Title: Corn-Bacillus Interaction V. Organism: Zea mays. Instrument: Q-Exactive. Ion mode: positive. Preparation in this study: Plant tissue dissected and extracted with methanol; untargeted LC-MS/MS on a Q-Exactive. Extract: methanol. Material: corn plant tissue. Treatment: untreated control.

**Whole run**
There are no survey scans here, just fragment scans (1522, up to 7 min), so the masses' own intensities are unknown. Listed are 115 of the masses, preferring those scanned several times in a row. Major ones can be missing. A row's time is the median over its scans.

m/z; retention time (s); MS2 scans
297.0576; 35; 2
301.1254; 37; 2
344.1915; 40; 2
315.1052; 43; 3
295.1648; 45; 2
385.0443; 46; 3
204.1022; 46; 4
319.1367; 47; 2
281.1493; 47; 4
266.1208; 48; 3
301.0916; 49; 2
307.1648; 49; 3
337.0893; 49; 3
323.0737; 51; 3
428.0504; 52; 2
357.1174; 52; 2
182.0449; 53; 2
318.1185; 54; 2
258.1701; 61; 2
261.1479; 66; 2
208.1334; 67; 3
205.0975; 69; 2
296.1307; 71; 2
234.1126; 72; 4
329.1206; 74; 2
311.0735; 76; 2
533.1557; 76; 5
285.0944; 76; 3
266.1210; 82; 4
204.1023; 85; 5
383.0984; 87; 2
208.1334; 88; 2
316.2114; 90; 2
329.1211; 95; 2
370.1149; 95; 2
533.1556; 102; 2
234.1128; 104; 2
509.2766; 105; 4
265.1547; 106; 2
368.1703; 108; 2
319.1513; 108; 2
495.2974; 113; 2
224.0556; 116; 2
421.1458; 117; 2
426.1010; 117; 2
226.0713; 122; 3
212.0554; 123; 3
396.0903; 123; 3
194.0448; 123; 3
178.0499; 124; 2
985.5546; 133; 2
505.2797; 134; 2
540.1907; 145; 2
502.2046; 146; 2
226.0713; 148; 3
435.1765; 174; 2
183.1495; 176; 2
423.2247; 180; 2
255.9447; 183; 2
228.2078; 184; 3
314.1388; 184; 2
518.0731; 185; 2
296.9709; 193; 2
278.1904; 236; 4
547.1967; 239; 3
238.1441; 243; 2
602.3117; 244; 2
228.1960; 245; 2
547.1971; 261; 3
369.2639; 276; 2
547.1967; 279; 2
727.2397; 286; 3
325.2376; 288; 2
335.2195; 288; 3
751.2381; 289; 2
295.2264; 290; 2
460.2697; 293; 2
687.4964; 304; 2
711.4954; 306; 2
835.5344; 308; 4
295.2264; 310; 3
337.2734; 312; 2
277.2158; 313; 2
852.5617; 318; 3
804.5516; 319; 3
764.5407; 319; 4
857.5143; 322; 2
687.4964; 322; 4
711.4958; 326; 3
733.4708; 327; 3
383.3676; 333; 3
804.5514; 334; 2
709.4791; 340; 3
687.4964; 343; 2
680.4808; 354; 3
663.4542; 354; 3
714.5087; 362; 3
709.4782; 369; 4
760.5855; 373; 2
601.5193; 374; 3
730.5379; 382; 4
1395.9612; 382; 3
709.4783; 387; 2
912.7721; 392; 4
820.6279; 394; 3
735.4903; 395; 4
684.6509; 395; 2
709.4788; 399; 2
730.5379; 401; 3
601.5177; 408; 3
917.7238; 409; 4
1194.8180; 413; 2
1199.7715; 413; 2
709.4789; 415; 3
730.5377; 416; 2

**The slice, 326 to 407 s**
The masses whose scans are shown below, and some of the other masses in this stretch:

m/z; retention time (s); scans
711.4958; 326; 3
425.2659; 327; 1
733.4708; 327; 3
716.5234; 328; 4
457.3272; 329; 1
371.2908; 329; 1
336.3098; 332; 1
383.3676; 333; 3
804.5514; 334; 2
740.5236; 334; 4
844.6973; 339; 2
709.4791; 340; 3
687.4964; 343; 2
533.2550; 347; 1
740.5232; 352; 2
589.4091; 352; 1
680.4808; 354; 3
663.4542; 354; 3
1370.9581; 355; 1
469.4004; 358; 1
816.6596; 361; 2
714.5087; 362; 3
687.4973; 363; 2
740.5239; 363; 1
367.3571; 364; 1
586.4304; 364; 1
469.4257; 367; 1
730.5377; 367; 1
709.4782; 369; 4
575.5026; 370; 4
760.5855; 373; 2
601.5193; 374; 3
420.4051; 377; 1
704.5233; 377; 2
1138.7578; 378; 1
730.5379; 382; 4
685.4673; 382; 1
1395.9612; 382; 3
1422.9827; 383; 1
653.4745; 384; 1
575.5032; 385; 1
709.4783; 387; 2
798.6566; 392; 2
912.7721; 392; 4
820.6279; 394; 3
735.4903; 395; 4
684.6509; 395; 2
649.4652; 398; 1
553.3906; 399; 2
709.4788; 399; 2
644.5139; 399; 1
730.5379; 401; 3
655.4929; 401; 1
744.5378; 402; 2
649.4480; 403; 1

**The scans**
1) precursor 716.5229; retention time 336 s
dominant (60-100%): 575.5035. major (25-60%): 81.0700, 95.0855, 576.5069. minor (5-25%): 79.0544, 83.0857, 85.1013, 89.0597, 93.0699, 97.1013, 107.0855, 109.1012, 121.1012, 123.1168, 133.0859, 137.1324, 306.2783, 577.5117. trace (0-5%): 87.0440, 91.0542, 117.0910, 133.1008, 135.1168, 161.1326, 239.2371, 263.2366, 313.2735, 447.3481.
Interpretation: [M+H]+ of PE 34:2, C39H74NO8P (rule-based lipid annotation).
Annotated peaks: 79.0544: C6H7+; 81.0700: C6H9+; 83.0857: C6H11+; 85.1013: C6H13+; 93.0699: C7H9+; 95.0855: C7H11+; 97.1013: C7H13+; 107.0855: C8H11+; 109.1012: C8H13+; 117.0910: C6H13O2+; 121.1012: C9H13+; 123.1168: C9H15+; 133.1008: C10H13+; 135.1168: C10H15+; 137.1324: C10H17+; 239.2371: C16H31O+; 263.2366: C18H31O+; 306.2783: C20H36NO+; 447.3481: C28H47O4+; 575.5035: C37H67O4+

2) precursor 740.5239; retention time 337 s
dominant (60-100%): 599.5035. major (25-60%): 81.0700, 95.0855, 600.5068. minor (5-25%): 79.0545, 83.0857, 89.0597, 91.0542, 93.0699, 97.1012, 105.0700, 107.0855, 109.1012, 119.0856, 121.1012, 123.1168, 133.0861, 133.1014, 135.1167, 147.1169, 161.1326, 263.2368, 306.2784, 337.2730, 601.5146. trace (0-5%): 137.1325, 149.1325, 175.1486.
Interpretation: Fragments are those of a phosphatidylethanolamine. Mass fits PE 36:4, C41H74NO8P, as [M+H]+.
Annotated peaks: 79.0545: C6H7+; 81.0700: C6H9+; 83.0857: C6H11+; 91.0542: C7H7+; 93.0699: C7H9+; 95.0855: C7H11+; 97.1012: C7H13+; 105.0700: C8H9+; 107.0855: C8H11+; 109.1012: C8H13+; 119.0856: C9H11+; 121.1012: C9H13+; 123.1168: C9H15+; 133.1014: C10H13+; 135.1167: C10H15+; 137.1325: C10H17+; 147.1169: C11H15+; 149.1325: C11H17+; 161.1326: C12H17+; 175.1486: C13H19+; 263.2368: C18H31O+; 306.2784: C20H36NO+; 337.2730: C21H37O3+; 599.5035: C39H67O4+

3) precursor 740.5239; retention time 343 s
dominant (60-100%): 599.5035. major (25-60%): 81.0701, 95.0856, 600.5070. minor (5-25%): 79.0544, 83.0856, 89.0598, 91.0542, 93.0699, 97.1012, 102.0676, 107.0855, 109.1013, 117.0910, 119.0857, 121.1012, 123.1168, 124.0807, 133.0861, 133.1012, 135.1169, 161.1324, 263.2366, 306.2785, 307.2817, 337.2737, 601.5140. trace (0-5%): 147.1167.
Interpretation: [M+H]+ of PE 36:4, C41H74NO8P (rule-based lipid annotation).
Annotated peaks: 79.0544: C6H7+; 81.0701: C6H9+; 83.0856: C6H11+; 91.0542: C7H7+; 93.0699: C7H9+; 95.0856: C7H11+; 97.1012: C7H13+; 107.0855: C8H11+; 109.1013: C8H13+; 117.0910: C6H13O2+; 119.0857: C9H11+; 121.1012: C9H13+; 123.1168: C9H15+; 133.1012: C10H13+; 135.1169: C10H15+; 147.1167: C11H15+; 161.1324: C12H17+; 263.2366: C18H31O+; 306.2785: C20H36NO+; 337.2737: C21H37O3+; 599.5035: C39H67O4+

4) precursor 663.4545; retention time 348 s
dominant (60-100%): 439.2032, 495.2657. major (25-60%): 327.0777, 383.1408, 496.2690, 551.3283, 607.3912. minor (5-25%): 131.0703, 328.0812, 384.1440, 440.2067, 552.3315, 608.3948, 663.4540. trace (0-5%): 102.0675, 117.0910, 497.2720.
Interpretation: Level 2: Tris(2,4-di-tert-butylphenyl)phosphate | C42H63O4P | [M+H]+ | CC(C)(C)c1ccc(OP(=O)(Oc2ccc(C(C)(C)C)cc2C(C)(C)C)Oc2ccc(C(C)(C)C)cc2C(C)(C)C)c(C(C)(C)C)c1. Belongs to Organic acids and derivatives > Organic phosphoric acids and derivatives.
Annotated peaks: 327.0777: C18H16O4P+; 383.1408: C22H24O4P+; 439.2032: C26H32O4P+; 495.2657: C30H40O4P+; 551.3283: C34H48O4P+; 607.3912: C38H56O4P+ loss of C4H8; 663.4540: C42H64O4P+ (precursor)

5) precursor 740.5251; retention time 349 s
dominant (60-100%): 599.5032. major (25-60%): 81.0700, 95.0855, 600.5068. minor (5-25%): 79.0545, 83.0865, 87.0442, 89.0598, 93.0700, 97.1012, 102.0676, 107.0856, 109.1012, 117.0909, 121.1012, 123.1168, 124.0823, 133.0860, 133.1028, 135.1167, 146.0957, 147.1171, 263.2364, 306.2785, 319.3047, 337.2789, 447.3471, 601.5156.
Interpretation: Level 3: PE 36:4 | C41H74NO8P | [M+H]+.
Annotated peaks: 79.0545: C6H7+; 81.0700: C6H9+; 83.0865: C6H11+; 87.0442: C4H7O2+; 93.0700: C7H9+; 95.0855: C7H11+; 97.1012: C7H13+; 107.0856: C8H11+; 109.1012: C8H13+; 117.0909: C6H13O2+; 121.1012: C9H13+; 123.1168: C9H15+; 135.1167: C10H15+; 146.0957: C10H12N+; 147.1171: C11H15+; 263.2364: C18H31O+; 306.2785: C20H36NO+; 447.3471: C28H47O4+; 599.5032: C39H67O4+

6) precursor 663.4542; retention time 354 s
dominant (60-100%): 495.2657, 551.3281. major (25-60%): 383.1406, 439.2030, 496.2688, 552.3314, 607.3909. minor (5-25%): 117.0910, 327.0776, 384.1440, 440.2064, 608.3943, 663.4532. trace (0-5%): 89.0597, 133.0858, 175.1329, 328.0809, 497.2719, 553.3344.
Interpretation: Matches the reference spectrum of Tris(2,4-di-tert-butylphenyl)phosphate. Formula C42H63O4P, ion [M+H]+, structure CC(C)(C)c1ccc(OP(=O)(Oc2ccc(C(C)(C)C)cc2C(C)(C)C)Oc2ccc(C(C)(C)C)cc2C(C)(C)C)c(C(C)(C)C)c1. (Organic phosphoric acids and derivatives).
Annotated peaks: 327.0776: C18H16O4P+; 383.1406: C22H24O4P+; 439.2030: C26H32O4P+; 495.2657: C30H40O4P+; 551.3281: C34H48O4P+; 607.3909: C38H56O4P+ loss of C4H8; 663.4532: C42H64O4P+ (precursor)

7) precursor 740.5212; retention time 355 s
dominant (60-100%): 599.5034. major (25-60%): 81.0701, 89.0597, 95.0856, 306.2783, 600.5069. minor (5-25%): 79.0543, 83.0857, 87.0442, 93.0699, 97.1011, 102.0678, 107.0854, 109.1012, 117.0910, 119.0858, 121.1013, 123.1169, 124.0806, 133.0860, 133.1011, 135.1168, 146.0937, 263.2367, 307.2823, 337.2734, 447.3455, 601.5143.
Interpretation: phosphatidylethanolamine; PE 36:4; C41H74NO8P; [M+H]+.
Annotated peaks: 79.0543: C6H7+; 81.0701: C6H9+; 83.0857: C6H11+; 87.0442: C4H7O2+; 93.0699: C7H9+; 95.0856: C7H11+; 97.1011: C7H13+; 107.0854: C8H11+; 109.1012: C8H13+; 117.0910: C6H13O2+; 119.0858: C9H11+; 121.1013: C9H13+; 123.1169: C9H15+; 133.1011: C10H13+; 135.1168: C10H15+; 263.2367: C18H31O+; 306.2783: C20H36NO+; 337.2734: C21H37O3+; 447.3455: C28H47O4+; 599.5034: C39H67O4+

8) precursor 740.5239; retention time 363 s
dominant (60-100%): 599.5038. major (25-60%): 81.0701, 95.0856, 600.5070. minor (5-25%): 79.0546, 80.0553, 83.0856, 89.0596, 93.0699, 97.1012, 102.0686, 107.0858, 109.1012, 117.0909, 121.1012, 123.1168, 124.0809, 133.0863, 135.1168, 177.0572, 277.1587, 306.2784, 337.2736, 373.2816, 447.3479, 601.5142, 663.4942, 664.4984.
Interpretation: [M+H]+ of PE 36:4, C41H74NO8P (rule-based lipid annotation). Only the total of carbons and double bonds is known.
Annotated peaks: 79.0546: C6H7+; 81.0701: C6H9+; 83.0856: C6H11+; 93.0699: C7H9+; 95.0856: C7H11+; 97.1012: C7H13+; 107.0858: C8H11+; 109.1012: C8H13+; 117.0909: C6H13O2+; 121.1012: C9H13+; 123.1168: C9H15+; 135.1168: C10H15+; 277.1587: C20H21O+; 306.2784: C20H36NO+; 337.2736: C21H37O3+; 447.3479: C28H47O4+; 599.5038: C39H67O4+; 663.4942: C36H72O8P+ loss of C5H3N

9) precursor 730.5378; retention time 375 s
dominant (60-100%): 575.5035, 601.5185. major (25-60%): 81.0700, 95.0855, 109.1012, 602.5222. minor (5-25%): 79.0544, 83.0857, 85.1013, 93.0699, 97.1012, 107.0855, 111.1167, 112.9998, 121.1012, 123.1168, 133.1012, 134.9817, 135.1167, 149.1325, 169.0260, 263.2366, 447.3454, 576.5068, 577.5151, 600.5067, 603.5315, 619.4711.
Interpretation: Composition C40H77NO8P+; not identified further. Estimated probability 0.97. Likely class: Glycerophospholipids.
Annotated peaks: 79.0544: C6H7+; 81.0700: C6H9+; 83.0857: C6H11+; 85.1013: C6H13+; 93.0699: C7H9+; 95.0855: C7H11+; 97.1012: C7H13+; 107.0855: C8H11+; 109.1012: C8H13+; 111.1167: C8H15+; 112.9998: CH6O4P+; 121.1012: C9H13+; 123.1168: C9H15+; 133.1012: C10H13+; 135.1167: C10H15+; 149.1325: C11H17+; 169.0260: C4H10O5P+; 263.2366: C18H31O+; 447.3454: C28H47O4+; 575.5035: C37H67O4+; 601.5185: C39H69O4+; 619.4711: C34H68O7P+

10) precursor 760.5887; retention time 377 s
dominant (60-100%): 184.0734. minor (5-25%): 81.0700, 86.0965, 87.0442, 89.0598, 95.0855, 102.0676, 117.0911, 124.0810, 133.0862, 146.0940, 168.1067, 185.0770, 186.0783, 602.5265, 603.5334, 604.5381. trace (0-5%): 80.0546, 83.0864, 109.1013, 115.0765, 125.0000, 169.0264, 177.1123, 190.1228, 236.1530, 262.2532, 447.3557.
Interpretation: phosphatidylcholine; PC 34:1; C42H82NO8P; [M+H]+.
Annotated peaks: 81.0700: C6H9+; 86.0965: C5H12N+; 87.0442: C4H7O2+; 95.0855: C7H11+; 117.0911: C6H13O2+; 169.0264: C4H10O5P+; 184.0734: C5H15NO4P+; 602.5265: C35H73NO4P+; 603.5334: C39H71O4+

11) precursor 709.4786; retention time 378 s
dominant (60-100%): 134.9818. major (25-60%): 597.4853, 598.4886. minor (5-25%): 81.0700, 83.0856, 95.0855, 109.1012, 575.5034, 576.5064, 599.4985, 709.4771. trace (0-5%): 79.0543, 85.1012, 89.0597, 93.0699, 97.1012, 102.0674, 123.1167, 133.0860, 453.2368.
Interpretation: Likely formula C38H71O8P ([M+Na]+, ion C38H71NaO8P+). Estimated probability 0.95. Likely class: Glycerophospholipids.
Annotated peaks: 81.0700: C6H9+; 83.0856: C6H11+; 93.0699: C7H9+; 95.0855: C7H11+; 109.1012: C8H13+; 123.1167: C9H15+; 134.9818: CH5NaO4P+; 453.2368: C22H39NaO6P+; 599.4985: C37H68NaO4+; 709.4771: C38H71NaO8P+ (precursor)

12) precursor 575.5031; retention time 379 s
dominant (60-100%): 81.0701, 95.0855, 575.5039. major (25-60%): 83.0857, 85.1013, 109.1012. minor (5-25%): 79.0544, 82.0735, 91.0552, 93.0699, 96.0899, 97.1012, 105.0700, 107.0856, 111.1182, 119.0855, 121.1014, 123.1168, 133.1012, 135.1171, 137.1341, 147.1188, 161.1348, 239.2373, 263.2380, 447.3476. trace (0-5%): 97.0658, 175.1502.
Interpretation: Formula candidates: C37H67O4+ 0.81. Assuming C37H67O4+: fragments: 447.3476 C28H47O4+, 263.2380 C18H31O+, 239.2373 C16H31O+, 135.1171 C10H15+, 133.1012 C10H13+, 123.1168 C9H15+, 121.1014 C9H13+, 119.0855 C9H11+, 109.1012 C8H13+, 107.0856 C8H11+, 105.0700 C8H9+, 97.1012 C7H13+, 97.0658 C6H9O+, 95.0855 C7H11+, 93.0699 C7H9+, 91.0552 C7H7+, 85.1013 C6H13+, 83.0857 C6H11+, 81.0701 C6H9+, 79.0544 C6H7+.

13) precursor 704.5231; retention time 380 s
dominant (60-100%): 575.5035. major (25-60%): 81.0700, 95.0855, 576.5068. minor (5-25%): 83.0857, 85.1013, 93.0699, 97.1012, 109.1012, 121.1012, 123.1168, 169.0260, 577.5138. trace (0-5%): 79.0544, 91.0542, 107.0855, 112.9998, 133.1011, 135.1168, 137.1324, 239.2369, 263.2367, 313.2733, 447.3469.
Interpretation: Likely formula C38H71O8P ([M+NH4]+, ion C38H75NO8P+). Estimated probability 0.97. Likely class: Glycerophospholipids.
Annotated peaks: 79.0544: C6H7+; 81.0700: C6H9+; 83.0857: C6H11+; 85.1013: C6H13+; 93.0699: C7H9+; 95.0855: C7H11+; 97.1012: C7H13+; 107.0855: C8H11+; 109.1012: C8H13+; 121.1012: C9H13+; 123.1168: C9H15+; 135.1168: C10H15+; 169.0260: C4H10O5P+; 239.2369: C16H31O+; 263.2367: C18H31O+; 575.5035: C37H67O4+

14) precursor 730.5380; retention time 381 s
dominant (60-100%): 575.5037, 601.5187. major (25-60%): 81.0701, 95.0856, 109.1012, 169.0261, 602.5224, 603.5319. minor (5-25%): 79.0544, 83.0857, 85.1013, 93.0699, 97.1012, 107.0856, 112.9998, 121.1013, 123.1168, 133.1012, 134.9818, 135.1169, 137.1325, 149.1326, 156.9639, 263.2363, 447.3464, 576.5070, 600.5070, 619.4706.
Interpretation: Composition C40H77NO8P+; not identified further. Estimated probability 0.95. Likely class: Glycerophospholipids. This scan alone may not settle the call.
Annotated peaks: 79.0544: C6H7+; 81.0701: C6H9+; 83.0857: C6H11+; 85.1013: C6H13+; 93.0699: C7H9+; 95.0856: C7H11+; 97.1012: C7H13+; 107.0856: C8H11+; 109.1012: C8H13+; 112.9998: CH6O4P+; 121.1013: C9H13+; 123.1168: C9H15+; 133.1012: C10H13+; 135.1169: C10H15+; 137.1325: C10H17+; 149.1326: C11H17+; 169.0261: C4H10O5P+; 263.2363: C18H31O+; 447.3464: C28H47O4+; 575.5037: C37H67O4+; 601.5187: C39H69O4+; 603.5319: C39H71O4+; 619.4706: C34H68O7P+

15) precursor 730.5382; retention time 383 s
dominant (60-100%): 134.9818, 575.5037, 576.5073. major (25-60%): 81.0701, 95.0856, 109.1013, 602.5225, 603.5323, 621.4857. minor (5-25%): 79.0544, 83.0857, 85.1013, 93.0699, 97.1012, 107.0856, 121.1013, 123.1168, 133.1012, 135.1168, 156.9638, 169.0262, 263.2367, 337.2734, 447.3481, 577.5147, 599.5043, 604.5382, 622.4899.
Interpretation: Tentatively the lipid PA 37:3 (C40H73O8P, [M+NH4]+). Estimated probability 0.58.
Annotated peaks: 79.0544: C6H7+; 81.0701: C6H9+; 83.0857: C6H11+; 85.1013: C6H13+; 93.0699: C7H9+; 95.0856: C7H11+; 97.1012: C7H13+; 107.0856: C8H11+; 109.1013: C8H13+; 121.1013: C9H13+; 123.1168: C9H15+; 133.1012: C10H13+; 135.1168: C10H15+; 169.0262: C4H10O5P+; 263.2367: C18H31O+; 337.2734: C21H37O3+; 447.3481: C28H47O4+; 575.5037: C37H67O4+; 599.5043: C39H67O4+; 603.5323: C39H71O4+; 621.4857: C34H70O7P+

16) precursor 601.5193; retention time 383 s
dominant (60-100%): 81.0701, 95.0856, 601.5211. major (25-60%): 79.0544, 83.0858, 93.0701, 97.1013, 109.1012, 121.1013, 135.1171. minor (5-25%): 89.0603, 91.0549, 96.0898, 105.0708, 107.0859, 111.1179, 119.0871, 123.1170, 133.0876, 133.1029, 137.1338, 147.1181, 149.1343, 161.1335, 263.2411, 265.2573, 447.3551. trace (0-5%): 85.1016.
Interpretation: Likely formula C39H70O5 ([M+H-H2O]+, ion C39H69O4+). Estimated probability 0.93. Likely class: Glycerolipids.
Annotated peaks: 79.0544: C6H7+; 81.0701: C6H9+; 83.0858: C6H11+; 85.1016: C6H13+; 91.0549: C7H7+; 93.0701: C7H9+; 95.0856: C7H11+; 97.1013: C7H13+; 105.0708: C8H9+; 107.0859: C8H11+; 109.1012: C8H13+; 121.1013: C9H13+; 123.1170: C9H15+; 135.1171: C10H15+; 161.1335: C12H17+; 601.5211: C39H69O4+ (precursor)

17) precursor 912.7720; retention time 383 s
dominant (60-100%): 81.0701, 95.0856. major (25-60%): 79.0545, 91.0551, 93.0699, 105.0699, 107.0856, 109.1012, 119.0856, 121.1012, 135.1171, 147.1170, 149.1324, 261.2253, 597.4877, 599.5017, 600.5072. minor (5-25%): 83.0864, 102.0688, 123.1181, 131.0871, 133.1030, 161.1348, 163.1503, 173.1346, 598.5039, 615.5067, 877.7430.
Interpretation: By mass alone: 149.1324 C11H17+, 147.1170 C11H15+, 135.1171 C10H15+, 121.1012 C9H13+, 119.0856 C9H11+, 109.1012 C8H13+, 107.0856 C8H11+, 105.0699 C8H9+, 95.0856 C7H11+, 93.0699 C7H9+, 83.0864 C6H11+, 81.0701 C6H9+, 79.0545 C6H7+.

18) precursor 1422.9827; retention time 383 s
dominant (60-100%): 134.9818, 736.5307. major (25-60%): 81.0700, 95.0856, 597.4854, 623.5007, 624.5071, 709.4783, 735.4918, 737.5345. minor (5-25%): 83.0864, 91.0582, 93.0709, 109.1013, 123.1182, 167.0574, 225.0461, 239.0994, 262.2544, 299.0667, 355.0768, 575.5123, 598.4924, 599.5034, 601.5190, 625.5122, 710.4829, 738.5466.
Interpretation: By mass alone: 109.1013 C8H13+, 95.0856 C7H11+, 83.0864 C6H11+, 81.0700 C6H9+.

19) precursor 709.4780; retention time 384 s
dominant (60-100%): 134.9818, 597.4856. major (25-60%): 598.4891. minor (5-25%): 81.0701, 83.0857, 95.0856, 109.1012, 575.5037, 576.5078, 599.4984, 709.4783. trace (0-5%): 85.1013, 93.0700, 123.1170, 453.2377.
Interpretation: Likely formula C38H71O8P ([M+Na]+, ion C38H71NaO8P+). Estimated probability 0.99. Likely class: Glycerophospholipids.
Annotated peaks: 81.0701: C6H9+; 83.0857: C6H11+; 85.1013: C6H13+; 93.0700: C7H9+; 95.0856: C7H11+; 109.1012: C8H13+; 134.9818: CH5NaO4P+; 453.2377: C22H39NaO6P+; 599.4984: C37H68NaO4+; 709.4783: C38H71NaO8P+ (precursor)
Structure candidates for C38H71O8P [M+Na]+, most likely first: CCCCCC=CCC=CCCCCCCCC(=O)OC(COC(=O)CCCCCCCCCCCCCCC)COP(=O)(O)OC, p=0.21; CCCC=CCC=CCCCCCCCC(=O)OC(COC(=O)CCCCCCCCCCCCCCCCC)COP(=O)(O)OC, p=0.04; CCCCCC=CCC=CCCCCCCCCCC(=O)OC(COC(=O)CCCCCCCCCCCCC)COP(=O)(O)OC, p=0.03; CCCCCCC=CCC=CCCCCCCCC(=O)OC(COC(=O)CCCCCCCCCCCCCC)COP(=O)(O)OC, p=0.03; something else, p=0.69

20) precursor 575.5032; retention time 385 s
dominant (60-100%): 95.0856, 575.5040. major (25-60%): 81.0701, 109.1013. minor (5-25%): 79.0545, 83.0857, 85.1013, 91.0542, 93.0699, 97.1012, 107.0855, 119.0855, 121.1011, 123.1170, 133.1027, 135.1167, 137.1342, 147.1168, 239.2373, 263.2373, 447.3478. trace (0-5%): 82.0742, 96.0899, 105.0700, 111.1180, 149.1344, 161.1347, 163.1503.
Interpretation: Ion formula probably C37H67O4+.
Annotated peaks: 79.0545: C6H7+; 81.0701: C6H9+; 83.0857: C6H11+; 85.1013: C6H13+; 91.0542: C7H7+; 93.0699: C7H9+; 95.0856: C7H11+; 97.1012: C7H13+; 105.0700: C8H9+; 107.0855: C8H11+; 109.1013: C8H13+; 119.0855: C9H11+; 121.1011: C9H13+; 123.1170: C9H15+; 135.1167: C10H15+; 147.1168: C11H15+; 239.2373: C16H31O+; 263.2373: C18H31O+; 447.3478: C28H47O4+; 575.5040: C37H67O4+ (precursor)

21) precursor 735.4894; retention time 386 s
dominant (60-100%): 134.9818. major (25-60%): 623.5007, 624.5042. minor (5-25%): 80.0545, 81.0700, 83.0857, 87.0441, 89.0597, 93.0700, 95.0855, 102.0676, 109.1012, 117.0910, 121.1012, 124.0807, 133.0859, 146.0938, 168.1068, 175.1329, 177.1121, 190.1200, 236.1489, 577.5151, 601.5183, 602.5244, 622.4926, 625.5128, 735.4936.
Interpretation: By mass alone: 133.0859 C6H13O3+, 121.1012 C9H13+, 117.0910 C6H13O2+, 109.1012 C8H13+, 95.0855 C7H11+, 93.0700 C7H9+, 89.0597 C4H9O2+, 87.0441 C4H7O2+, 83.0857 C6H11+, 81.0700 C6H9+.

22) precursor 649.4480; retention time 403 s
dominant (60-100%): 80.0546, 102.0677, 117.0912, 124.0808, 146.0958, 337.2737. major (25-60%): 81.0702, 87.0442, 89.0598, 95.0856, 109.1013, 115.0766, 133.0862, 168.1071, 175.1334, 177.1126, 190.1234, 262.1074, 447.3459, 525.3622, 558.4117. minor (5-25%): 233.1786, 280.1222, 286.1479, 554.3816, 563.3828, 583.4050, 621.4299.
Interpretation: By mass alone: 146.0958 C10H12N+, 133.0862 C6H13O3+, 117.0912 C6H13O2+, 109.1013 C8H13+, 95.0856 C7H11+, 89.0598 C4H9O2+, 87.0442 C4H7O2+, 81.0702 C6H9+. Often a marker: 133.0862 (polyethylene glycol unit), 89.0598 (polyethylene glycol unit); isomers are possible.

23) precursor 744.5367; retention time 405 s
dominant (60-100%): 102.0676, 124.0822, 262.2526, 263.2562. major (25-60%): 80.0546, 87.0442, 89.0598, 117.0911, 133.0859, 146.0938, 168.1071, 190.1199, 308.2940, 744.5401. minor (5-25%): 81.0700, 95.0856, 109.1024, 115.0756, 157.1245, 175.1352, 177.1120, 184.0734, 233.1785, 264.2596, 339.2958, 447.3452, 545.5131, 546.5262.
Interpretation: By mass alone: 133.0859 C6H13O3+, 117.0911 C6H13O2+, 115.0756 C6H11O2+, 95.0856 C7H11+, 89.0598 C4H9O2+, 87.0442 C4H7O2+, 81.0700 C6H9+. Often a marker: 133.0859 (polyethylene glycol unit), 89.0598 (polyethylene glycol unit); isomers are possible.

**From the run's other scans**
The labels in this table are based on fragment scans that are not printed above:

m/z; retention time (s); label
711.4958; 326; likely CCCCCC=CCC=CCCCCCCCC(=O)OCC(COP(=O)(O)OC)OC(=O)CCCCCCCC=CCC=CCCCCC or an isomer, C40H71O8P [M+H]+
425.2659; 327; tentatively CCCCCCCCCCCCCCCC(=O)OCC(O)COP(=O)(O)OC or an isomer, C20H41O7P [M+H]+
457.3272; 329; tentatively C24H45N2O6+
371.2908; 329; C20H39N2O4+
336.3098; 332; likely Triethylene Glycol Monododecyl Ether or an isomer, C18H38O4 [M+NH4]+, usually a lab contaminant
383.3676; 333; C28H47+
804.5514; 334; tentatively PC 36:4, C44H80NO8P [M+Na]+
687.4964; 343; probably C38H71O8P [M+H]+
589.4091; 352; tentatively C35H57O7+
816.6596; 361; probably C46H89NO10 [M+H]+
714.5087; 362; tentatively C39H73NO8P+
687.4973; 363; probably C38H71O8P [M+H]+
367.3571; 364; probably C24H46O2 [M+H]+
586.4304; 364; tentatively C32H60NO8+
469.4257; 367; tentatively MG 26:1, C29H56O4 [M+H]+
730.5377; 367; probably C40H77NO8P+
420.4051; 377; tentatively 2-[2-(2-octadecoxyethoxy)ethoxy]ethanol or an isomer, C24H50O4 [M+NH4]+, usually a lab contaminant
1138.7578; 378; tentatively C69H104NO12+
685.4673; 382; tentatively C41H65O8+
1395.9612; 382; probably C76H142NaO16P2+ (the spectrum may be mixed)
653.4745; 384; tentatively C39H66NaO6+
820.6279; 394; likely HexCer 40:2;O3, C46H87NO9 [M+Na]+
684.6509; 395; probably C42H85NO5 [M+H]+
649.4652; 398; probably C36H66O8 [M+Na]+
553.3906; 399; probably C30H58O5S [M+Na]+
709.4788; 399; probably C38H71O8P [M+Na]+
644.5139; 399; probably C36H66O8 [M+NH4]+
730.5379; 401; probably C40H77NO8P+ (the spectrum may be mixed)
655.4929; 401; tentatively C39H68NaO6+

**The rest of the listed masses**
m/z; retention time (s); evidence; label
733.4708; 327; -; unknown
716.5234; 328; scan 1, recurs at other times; PE 34:2, C39H74NO8P [M+H]+ (perhaps background, or a peak's tail)
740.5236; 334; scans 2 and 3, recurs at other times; PE 36:4, C41H74NO8P [M+H]+ (perhaps background, or a peak's tail)
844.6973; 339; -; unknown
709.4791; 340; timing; probably [M+Na]+ of the molecule that gives 687.4964 (C38H71O8P)
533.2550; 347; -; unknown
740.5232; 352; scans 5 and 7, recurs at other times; PE 36:4, C41H74NO8P [M+H]+ (perhaps background, or a peak's tail)
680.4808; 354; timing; probably [M+NH4]+ of the molecule that gives 663.4542 (putatively Tris(2,4-di-tert-butylphenyl)phosphate), usually a lab contaminant
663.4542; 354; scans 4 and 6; putatively Tris(2,4-di-tert-butylphenyl)phosphate, C42H63O4P [M+H]+, usually a lab contaminant
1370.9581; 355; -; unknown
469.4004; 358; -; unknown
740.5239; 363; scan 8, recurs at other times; PE 36:4, C41H74NO8P [M+H]+ (perhaps background, or a peak's tail)
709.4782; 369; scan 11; probably C38H71O8P [M+Na]+
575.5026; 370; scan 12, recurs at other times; unknown (perhaps background, or a peak's tail)
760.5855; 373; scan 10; PC 34:1, C42H82NO8P [M+H]+
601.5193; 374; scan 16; probably C39H70O5 [M+H-H2O]+
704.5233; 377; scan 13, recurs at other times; probably C38H71O8P [M+NH4]+ (perhaps background, or a peak's tail)
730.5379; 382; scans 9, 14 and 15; tentatively PA 37:3, C40H73O8P [M+NH4]+
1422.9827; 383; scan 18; unknown
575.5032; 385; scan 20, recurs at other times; tentatively C37H67O4+ (perhaps background, or a peak's tail)
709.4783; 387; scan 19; probably C38H71O8P [M+Na]+
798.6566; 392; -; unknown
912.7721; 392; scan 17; unknown
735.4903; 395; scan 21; unknown
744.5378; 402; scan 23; unknown
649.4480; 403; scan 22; unknown

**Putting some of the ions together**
- At 343 s, 2 masses probably come from one molecule, C38H71O8P: 687.4964 [M+H]+ and 709.4791 [M+Na]+.
- At 354 s, 2 masses probably come from one molecule, putatively Tris(2,4-di-tert-butylphenyl)phosphate (C42H63O4P), usually a lab contaminant: 663.4542 [M+H]+ and 680.4808 [M+NH4]+.